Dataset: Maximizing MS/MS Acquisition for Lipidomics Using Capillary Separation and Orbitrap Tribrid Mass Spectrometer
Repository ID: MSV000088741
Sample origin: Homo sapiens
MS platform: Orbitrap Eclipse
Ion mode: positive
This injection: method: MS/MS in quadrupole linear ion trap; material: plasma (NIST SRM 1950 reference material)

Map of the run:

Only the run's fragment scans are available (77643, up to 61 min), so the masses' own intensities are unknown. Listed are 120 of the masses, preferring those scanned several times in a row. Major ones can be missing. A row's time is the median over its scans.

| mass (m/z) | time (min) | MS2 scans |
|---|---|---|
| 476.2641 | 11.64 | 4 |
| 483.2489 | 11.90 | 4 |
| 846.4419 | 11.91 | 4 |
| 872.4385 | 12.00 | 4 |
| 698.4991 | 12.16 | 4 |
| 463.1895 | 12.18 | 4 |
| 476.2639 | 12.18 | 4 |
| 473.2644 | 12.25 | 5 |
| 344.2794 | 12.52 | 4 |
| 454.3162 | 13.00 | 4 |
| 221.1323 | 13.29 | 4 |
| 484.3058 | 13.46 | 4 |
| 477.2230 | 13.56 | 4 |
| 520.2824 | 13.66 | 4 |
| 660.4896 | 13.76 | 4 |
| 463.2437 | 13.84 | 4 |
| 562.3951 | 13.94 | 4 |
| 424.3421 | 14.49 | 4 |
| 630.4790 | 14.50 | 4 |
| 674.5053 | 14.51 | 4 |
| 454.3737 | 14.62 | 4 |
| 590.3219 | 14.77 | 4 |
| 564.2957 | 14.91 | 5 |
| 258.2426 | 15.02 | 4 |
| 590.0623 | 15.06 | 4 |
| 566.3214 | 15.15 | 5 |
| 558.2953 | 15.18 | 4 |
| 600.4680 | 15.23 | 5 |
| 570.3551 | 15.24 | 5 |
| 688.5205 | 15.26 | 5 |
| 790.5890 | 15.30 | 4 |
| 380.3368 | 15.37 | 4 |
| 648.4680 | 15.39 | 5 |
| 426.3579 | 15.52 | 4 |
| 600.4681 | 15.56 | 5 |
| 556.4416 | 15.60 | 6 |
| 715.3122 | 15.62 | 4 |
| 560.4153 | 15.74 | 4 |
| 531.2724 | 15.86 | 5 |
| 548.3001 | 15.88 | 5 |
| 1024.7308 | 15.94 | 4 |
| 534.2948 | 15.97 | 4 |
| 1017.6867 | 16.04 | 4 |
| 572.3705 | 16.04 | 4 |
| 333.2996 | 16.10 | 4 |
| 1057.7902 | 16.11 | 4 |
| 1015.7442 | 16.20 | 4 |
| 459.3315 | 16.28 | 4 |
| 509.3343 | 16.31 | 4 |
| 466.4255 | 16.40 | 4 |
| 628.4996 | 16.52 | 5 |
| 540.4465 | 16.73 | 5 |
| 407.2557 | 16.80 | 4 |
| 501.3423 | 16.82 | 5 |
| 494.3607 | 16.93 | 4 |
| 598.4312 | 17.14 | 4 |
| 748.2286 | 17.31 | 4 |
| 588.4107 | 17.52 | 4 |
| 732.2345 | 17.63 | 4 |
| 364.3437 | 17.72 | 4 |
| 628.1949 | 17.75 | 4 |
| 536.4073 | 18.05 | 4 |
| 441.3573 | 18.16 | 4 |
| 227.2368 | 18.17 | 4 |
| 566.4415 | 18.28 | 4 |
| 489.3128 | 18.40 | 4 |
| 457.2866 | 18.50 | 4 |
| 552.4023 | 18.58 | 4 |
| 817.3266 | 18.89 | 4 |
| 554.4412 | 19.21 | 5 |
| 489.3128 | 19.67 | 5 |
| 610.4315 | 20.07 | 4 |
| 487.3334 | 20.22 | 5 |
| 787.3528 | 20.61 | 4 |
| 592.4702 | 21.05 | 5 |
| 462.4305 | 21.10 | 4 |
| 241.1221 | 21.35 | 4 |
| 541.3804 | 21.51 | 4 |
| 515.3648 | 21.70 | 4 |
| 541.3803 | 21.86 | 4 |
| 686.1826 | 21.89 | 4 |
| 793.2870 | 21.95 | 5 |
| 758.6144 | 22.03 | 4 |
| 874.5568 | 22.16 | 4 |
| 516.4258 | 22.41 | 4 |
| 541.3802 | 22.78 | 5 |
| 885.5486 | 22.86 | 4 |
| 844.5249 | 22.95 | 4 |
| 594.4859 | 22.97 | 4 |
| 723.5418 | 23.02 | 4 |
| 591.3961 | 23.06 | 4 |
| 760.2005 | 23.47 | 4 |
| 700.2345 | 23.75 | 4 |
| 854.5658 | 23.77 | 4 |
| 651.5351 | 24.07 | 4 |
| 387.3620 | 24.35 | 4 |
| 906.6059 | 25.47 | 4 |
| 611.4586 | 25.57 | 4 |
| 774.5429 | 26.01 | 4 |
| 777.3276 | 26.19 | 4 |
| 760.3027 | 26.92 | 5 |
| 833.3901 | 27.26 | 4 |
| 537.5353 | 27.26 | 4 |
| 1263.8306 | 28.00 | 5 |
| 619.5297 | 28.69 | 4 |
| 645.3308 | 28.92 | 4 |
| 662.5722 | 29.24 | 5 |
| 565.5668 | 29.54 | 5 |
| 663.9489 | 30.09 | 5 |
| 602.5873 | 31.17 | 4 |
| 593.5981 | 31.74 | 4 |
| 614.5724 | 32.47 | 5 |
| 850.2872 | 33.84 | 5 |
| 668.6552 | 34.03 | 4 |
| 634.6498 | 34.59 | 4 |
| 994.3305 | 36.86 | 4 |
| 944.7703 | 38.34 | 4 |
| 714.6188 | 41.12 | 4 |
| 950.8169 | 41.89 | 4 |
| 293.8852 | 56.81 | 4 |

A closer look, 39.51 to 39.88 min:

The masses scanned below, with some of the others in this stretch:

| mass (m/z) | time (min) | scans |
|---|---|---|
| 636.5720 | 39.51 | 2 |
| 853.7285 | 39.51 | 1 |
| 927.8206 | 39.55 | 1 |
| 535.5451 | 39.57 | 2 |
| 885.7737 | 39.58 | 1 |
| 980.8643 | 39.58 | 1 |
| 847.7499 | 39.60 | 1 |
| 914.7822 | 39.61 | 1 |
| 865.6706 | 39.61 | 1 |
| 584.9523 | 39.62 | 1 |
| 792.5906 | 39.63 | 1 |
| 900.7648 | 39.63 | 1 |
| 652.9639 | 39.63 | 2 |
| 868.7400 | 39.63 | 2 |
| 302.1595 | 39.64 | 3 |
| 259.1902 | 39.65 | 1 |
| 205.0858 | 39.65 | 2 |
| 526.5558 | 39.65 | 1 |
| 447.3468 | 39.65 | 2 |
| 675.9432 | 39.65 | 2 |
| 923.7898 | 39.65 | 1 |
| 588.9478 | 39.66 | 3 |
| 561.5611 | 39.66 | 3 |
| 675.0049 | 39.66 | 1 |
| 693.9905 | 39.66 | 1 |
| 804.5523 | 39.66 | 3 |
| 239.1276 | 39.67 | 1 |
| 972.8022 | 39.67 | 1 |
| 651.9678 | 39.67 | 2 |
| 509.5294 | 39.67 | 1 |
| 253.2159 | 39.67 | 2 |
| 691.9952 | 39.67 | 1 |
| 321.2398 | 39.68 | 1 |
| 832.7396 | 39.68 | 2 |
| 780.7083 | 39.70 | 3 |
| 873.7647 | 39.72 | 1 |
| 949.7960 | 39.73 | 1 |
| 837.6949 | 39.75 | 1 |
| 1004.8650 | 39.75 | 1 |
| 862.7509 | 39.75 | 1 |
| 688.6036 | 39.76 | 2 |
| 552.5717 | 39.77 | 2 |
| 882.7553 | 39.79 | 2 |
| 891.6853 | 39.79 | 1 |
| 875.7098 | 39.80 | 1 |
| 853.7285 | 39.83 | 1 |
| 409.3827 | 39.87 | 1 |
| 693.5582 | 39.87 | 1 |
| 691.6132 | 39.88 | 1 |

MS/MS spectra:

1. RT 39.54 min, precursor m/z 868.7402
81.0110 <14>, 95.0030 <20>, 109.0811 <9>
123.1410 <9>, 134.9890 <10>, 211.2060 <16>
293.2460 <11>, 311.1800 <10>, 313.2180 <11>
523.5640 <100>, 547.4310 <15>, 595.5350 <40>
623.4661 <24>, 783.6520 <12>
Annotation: Best ion formula, uncertain: C55H98NO6+.

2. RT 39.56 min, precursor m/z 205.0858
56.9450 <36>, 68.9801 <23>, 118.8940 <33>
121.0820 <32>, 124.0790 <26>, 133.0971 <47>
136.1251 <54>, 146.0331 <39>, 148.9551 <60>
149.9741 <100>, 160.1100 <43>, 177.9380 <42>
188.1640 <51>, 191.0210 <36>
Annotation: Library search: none. No formula scored well.

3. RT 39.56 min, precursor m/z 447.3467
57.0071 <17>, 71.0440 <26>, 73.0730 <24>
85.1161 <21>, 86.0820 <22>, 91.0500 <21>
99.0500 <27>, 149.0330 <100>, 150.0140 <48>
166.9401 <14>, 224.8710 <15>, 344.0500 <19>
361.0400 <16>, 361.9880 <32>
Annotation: Best ion formula, uncertain: C28H47O4+. Much of the strong signal is not assigned to this ion.

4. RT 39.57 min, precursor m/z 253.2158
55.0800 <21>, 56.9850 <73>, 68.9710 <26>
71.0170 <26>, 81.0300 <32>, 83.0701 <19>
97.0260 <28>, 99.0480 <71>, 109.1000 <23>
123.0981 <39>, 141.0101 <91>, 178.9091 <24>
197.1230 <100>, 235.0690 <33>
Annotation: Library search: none. No formula scored well.

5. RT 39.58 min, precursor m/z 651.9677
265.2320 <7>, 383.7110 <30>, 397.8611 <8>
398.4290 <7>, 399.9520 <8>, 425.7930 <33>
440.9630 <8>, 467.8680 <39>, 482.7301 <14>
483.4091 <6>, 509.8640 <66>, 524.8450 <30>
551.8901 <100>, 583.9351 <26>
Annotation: Likely inorganic or metal-containing ion. Estimated probability 0.65.

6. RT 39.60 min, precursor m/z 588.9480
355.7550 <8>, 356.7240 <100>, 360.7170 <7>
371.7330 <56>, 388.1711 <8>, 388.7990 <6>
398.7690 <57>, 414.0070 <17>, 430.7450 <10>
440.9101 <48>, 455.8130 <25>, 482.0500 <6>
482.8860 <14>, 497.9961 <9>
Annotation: Likely inorganic or metal-containing ion. Estimated probability 0.65.

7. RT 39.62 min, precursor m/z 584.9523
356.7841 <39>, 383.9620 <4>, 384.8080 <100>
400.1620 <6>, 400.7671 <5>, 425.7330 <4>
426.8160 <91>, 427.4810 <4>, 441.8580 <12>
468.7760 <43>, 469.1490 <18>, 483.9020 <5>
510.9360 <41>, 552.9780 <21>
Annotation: Likely inorganic or metal-containing ion. Estimated probability 0.65.

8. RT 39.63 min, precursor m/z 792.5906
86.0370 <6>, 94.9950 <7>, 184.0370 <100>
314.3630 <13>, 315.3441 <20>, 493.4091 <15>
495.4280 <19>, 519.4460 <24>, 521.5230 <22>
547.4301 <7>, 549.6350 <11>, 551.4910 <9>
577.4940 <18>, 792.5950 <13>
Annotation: A weak lead: PC O-38:6, C46H82NO7P, [M+H]+. Estimated probability 0.57.
Annotated peaks:
  184.0370 C4H11NO5P+
  577.4940 C33H70O5P+
  792.5950 C46H83NO7P+ precursor

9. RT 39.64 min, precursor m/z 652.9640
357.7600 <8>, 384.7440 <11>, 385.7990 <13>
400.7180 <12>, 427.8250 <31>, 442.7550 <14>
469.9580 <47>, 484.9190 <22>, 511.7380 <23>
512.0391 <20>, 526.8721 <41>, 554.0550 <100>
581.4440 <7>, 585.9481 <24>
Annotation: Likely inorganic or metal-containing ion. Estimated probability 0.65.

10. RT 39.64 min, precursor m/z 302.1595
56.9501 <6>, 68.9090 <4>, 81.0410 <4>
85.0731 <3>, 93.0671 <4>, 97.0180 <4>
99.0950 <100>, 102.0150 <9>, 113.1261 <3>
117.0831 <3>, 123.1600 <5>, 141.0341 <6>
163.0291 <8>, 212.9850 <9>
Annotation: The ion is C14H24NO6+. This scan alone may not settle the call. Much of the strong signal is not assigned to this ion.

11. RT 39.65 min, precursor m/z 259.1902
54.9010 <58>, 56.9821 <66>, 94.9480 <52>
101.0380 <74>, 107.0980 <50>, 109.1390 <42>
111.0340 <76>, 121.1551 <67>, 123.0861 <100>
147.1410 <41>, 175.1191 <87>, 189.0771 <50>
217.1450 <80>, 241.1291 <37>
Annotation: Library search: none. No formula scored well.

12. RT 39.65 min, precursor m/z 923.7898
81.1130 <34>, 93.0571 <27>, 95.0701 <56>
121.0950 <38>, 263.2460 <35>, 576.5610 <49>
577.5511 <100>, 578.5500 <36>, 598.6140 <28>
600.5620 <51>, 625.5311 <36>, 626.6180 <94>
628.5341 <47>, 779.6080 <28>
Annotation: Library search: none. No formula scored well.

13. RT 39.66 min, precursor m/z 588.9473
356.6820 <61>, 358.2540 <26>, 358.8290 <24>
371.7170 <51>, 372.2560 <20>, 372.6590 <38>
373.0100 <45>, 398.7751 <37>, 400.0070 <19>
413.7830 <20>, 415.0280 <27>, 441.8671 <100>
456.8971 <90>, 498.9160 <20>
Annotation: Likely inorganic or metal-containing ion. Estimated probability 0.65.

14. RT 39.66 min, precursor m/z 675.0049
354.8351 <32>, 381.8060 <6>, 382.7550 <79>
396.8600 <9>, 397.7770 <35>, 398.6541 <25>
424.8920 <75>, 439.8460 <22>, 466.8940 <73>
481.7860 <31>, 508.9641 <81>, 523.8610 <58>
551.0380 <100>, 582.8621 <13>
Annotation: Likely inorganic or metal-containing ion. Estimated probability 0.65.

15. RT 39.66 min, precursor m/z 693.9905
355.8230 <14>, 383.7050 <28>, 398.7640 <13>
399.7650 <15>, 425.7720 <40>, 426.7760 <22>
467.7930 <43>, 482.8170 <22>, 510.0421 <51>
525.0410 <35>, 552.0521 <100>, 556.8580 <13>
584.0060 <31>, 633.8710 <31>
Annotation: Likely inorganic or metal-containing ion. Estimated probability 0.65.

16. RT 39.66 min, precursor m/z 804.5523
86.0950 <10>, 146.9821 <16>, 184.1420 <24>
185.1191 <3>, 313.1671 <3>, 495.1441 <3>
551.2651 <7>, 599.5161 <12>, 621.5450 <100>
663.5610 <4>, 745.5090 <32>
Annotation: A weak lead: PC O-36:5;O, C44H80NO8P, [M+Na]+. Estimated probability 0.57.
Annotated peaks:
  146.9821 C2H5NaO4P+
  621.5450 C39H73O5+

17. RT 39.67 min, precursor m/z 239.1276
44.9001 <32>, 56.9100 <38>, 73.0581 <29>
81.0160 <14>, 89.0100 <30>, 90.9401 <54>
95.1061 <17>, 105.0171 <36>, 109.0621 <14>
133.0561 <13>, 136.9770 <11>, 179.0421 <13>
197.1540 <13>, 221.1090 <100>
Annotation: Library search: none. No formula scored well.

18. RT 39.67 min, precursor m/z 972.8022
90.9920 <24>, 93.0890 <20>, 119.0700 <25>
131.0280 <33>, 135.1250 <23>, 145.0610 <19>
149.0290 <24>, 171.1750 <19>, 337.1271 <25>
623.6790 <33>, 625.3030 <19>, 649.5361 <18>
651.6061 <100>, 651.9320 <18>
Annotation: Best ion formula, uncertain: C63H106NO6+.

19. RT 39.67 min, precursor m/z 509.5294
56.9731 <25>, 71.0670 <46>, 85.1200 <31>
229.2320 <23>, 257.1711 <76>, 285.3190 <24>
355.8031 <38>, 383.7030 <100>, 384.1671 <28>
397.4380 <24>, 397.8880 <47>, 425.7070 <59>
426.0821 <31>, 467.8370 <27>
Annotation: Best ion formula, uncertain: C34H69O2+. Much of the strong signal is not assigned to this ion.

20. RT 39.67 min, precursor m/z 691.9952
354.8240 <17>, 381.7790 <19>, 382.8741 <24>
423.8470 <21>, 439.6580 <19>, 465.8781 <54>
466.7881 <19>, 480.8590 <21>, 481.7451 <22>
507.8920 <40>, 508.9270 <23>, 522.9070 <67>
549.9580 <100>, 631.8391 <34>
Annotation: Likely inorganic or metal-containing ion. Estimated probability 0.65.

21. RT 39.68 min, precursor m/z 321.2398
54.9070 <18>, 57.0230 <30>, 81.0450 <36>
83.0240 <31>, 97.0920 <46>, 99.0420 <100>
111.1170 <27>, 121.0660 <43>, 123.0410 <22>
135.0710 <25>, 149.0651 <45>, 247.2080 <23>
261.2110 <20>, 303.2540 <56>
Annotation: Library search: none. No formula scored well.

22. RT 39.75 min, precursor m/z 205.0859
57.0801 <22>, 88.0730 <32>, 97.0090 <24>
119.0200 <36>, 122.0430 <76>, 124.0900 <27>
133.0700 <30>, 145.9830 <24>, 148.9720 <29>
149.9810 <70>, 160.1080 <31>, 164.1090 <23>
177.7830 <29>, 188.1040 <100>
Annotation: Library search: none. No formula scored well.

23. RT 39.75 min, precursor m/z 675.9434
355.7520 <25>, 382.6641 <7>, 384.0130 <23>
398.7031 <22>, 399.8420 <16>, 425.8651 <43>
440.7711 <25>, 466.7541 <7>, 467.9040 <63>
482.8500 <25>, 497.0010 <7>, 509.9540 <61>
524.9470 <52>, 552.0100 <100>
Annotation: Likely inorganic or metal-containing ion. Estimated probability 0.65.

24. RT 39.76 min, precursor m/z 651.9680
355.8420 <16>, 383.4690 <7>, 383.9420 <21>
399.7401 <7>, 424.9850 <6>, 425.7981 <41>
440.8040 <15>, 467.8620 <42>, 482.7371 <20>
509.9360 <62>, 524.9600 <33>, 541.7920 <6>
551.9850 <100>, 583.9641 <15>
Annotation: Likely inorganic or metal-containing ion. Estimated probability 0.65.

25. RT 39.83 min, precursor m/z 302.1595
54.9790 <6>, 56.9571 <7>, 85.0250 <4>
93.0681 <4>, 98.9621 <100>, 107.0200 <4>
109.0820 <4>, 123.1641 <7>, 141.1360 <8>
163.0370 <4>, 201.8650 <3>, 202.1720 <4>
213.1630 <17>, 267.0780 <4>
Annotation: The ion is C14H24NO6+. This scan alone may not settle the call. Much of the strong signal is not assigned to this ion.

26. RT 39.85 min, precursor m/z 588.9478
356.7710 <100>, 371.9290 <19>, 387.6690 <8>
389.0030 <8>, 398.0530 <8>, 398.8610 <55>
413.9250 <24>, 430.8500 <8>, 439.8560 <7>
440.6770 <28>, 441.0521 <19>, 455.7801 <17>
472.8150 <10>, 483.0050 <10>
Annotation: Likely inorganic or metal-containing ion. Estimated probability 0.65.

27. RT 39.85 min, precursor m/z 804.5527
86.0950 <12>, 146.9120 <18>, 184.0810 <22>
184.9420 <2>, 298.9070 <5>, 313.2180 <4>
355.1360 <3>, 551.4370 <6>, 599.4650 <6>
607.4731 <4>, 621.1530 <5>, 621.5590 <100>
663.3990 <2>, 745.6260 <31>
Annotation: Best ion formula, uncertain: C46H79NO8P+. Estimated probability 0.66.
Annotated peaks:
  621.5590 C43H73O2+

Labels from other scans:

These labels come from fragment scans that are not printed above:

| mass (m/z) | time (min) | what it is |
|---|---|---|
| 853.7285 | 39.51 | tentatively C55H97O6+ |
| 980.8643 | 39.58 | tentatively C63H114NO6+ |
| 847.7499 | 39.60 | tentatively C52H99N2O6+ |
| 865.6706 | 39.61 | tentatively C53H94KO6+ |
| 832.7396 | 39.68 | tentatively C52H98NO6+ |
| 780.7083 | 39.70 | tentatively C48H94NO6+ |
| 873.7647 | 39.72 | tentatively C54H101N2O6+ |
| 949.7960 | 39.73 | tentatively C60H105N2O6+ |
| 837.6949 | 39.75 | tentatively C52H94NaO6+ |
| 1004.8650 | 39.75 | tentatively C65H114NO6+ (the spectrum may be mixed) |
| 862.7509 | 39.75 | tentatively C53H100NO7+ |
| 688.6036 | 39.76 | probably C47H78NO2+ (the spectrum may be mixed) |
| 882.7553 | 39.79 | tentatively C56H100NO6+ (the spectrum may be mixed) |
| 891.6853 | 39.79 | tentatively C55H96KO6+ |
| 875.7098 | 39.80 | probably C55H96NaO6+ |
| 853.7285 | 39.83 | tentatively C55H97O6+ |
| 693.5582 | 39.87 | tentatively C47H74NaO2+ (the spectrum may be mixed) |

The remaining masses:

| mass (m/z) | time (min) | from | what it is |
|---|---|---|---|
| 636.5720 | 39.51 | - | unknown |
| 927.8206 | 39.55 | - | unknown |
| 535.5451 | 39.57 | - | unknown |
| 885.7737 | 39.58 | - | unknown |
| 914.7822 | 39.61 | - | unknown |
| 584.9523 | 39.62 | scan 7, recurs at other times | probably an inorganic or metal-containing ion (perhaps background, or a peak's tail) |
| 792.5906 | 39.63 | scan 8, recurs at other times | tentatively PC O-38:6, C46H82NO7P [M+H]+ (perhaps background, or a peak's tail) |
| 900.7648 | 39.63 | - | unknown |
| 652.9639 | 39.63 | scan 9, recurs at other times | probably an inorganic or metal-containing ion (perhaps background, or a peak's tail) |
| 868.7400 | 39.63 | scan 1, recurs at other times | tentatively C55H98NO6+ (perhaps background, or a peak's tail) |
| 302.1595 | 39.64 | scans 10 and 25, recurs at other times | probably C14H24NO6+ (the spectrum may be mixed) (perhaps background, or a peak's tail) |
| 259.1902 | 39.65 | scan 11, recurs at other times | unknown (perhaps background, or a peak's tail) |
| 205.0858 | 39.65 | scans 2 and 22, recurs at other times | unknown (perhaps background, or a peak's tail) |
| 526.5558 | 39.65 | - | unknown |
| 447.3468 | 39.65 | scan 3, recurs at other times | tentatively C28H47O4+ (the spectrum may be mixed) (perhaps background, or a peak's tail) |
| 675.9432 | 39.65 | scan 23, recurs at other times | probably an inorganic or metal-containing ion (perhaps background, or a peak's tail) |
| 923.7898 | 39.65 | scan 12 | unknown |
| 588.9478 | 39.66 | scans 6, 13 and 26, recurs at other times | probably an inorganic or metal-containing ion (perhaps background, or a peak's tail) |
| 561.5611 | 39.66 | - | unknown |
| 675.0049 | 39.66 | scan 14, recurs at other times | probably an inorganic or metal-containing ion (perhaps background, or a peak's tail) |
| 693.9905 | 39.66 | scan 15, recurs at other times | probably an inorganic or metal-containing ion (perhaps background, or a peak's tail) |
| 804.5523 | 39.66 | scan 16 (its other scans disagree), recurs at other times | tentatively PC O-36:5;O, C44H80NO8P [M+Na]+ (perhaps background, or a peak's tail) |
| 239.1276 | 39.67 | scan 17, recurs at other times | unknown (perhaps background, or a peak's tail) |
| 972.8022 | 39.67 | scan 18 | tentatively C63H106NO6+ |
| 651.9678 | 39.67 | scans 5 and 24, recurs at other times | probably an inorganic or metal-containing ion (perhaps background, or a peak's tail) |
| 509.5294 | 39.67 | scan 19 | tentatively C34H69O2+ (the spectrum may be mixed) |
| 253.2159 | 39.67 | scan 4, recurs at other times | unknown (perhaps background, or a peak's tail) |
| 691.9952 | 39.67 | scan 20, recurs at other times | probably an inorganic or metal-containing ion (perhaps background, or a peak's tail) |
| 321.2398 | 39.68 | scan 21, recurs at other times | unknown (perhaps background, or a peak's tail) |
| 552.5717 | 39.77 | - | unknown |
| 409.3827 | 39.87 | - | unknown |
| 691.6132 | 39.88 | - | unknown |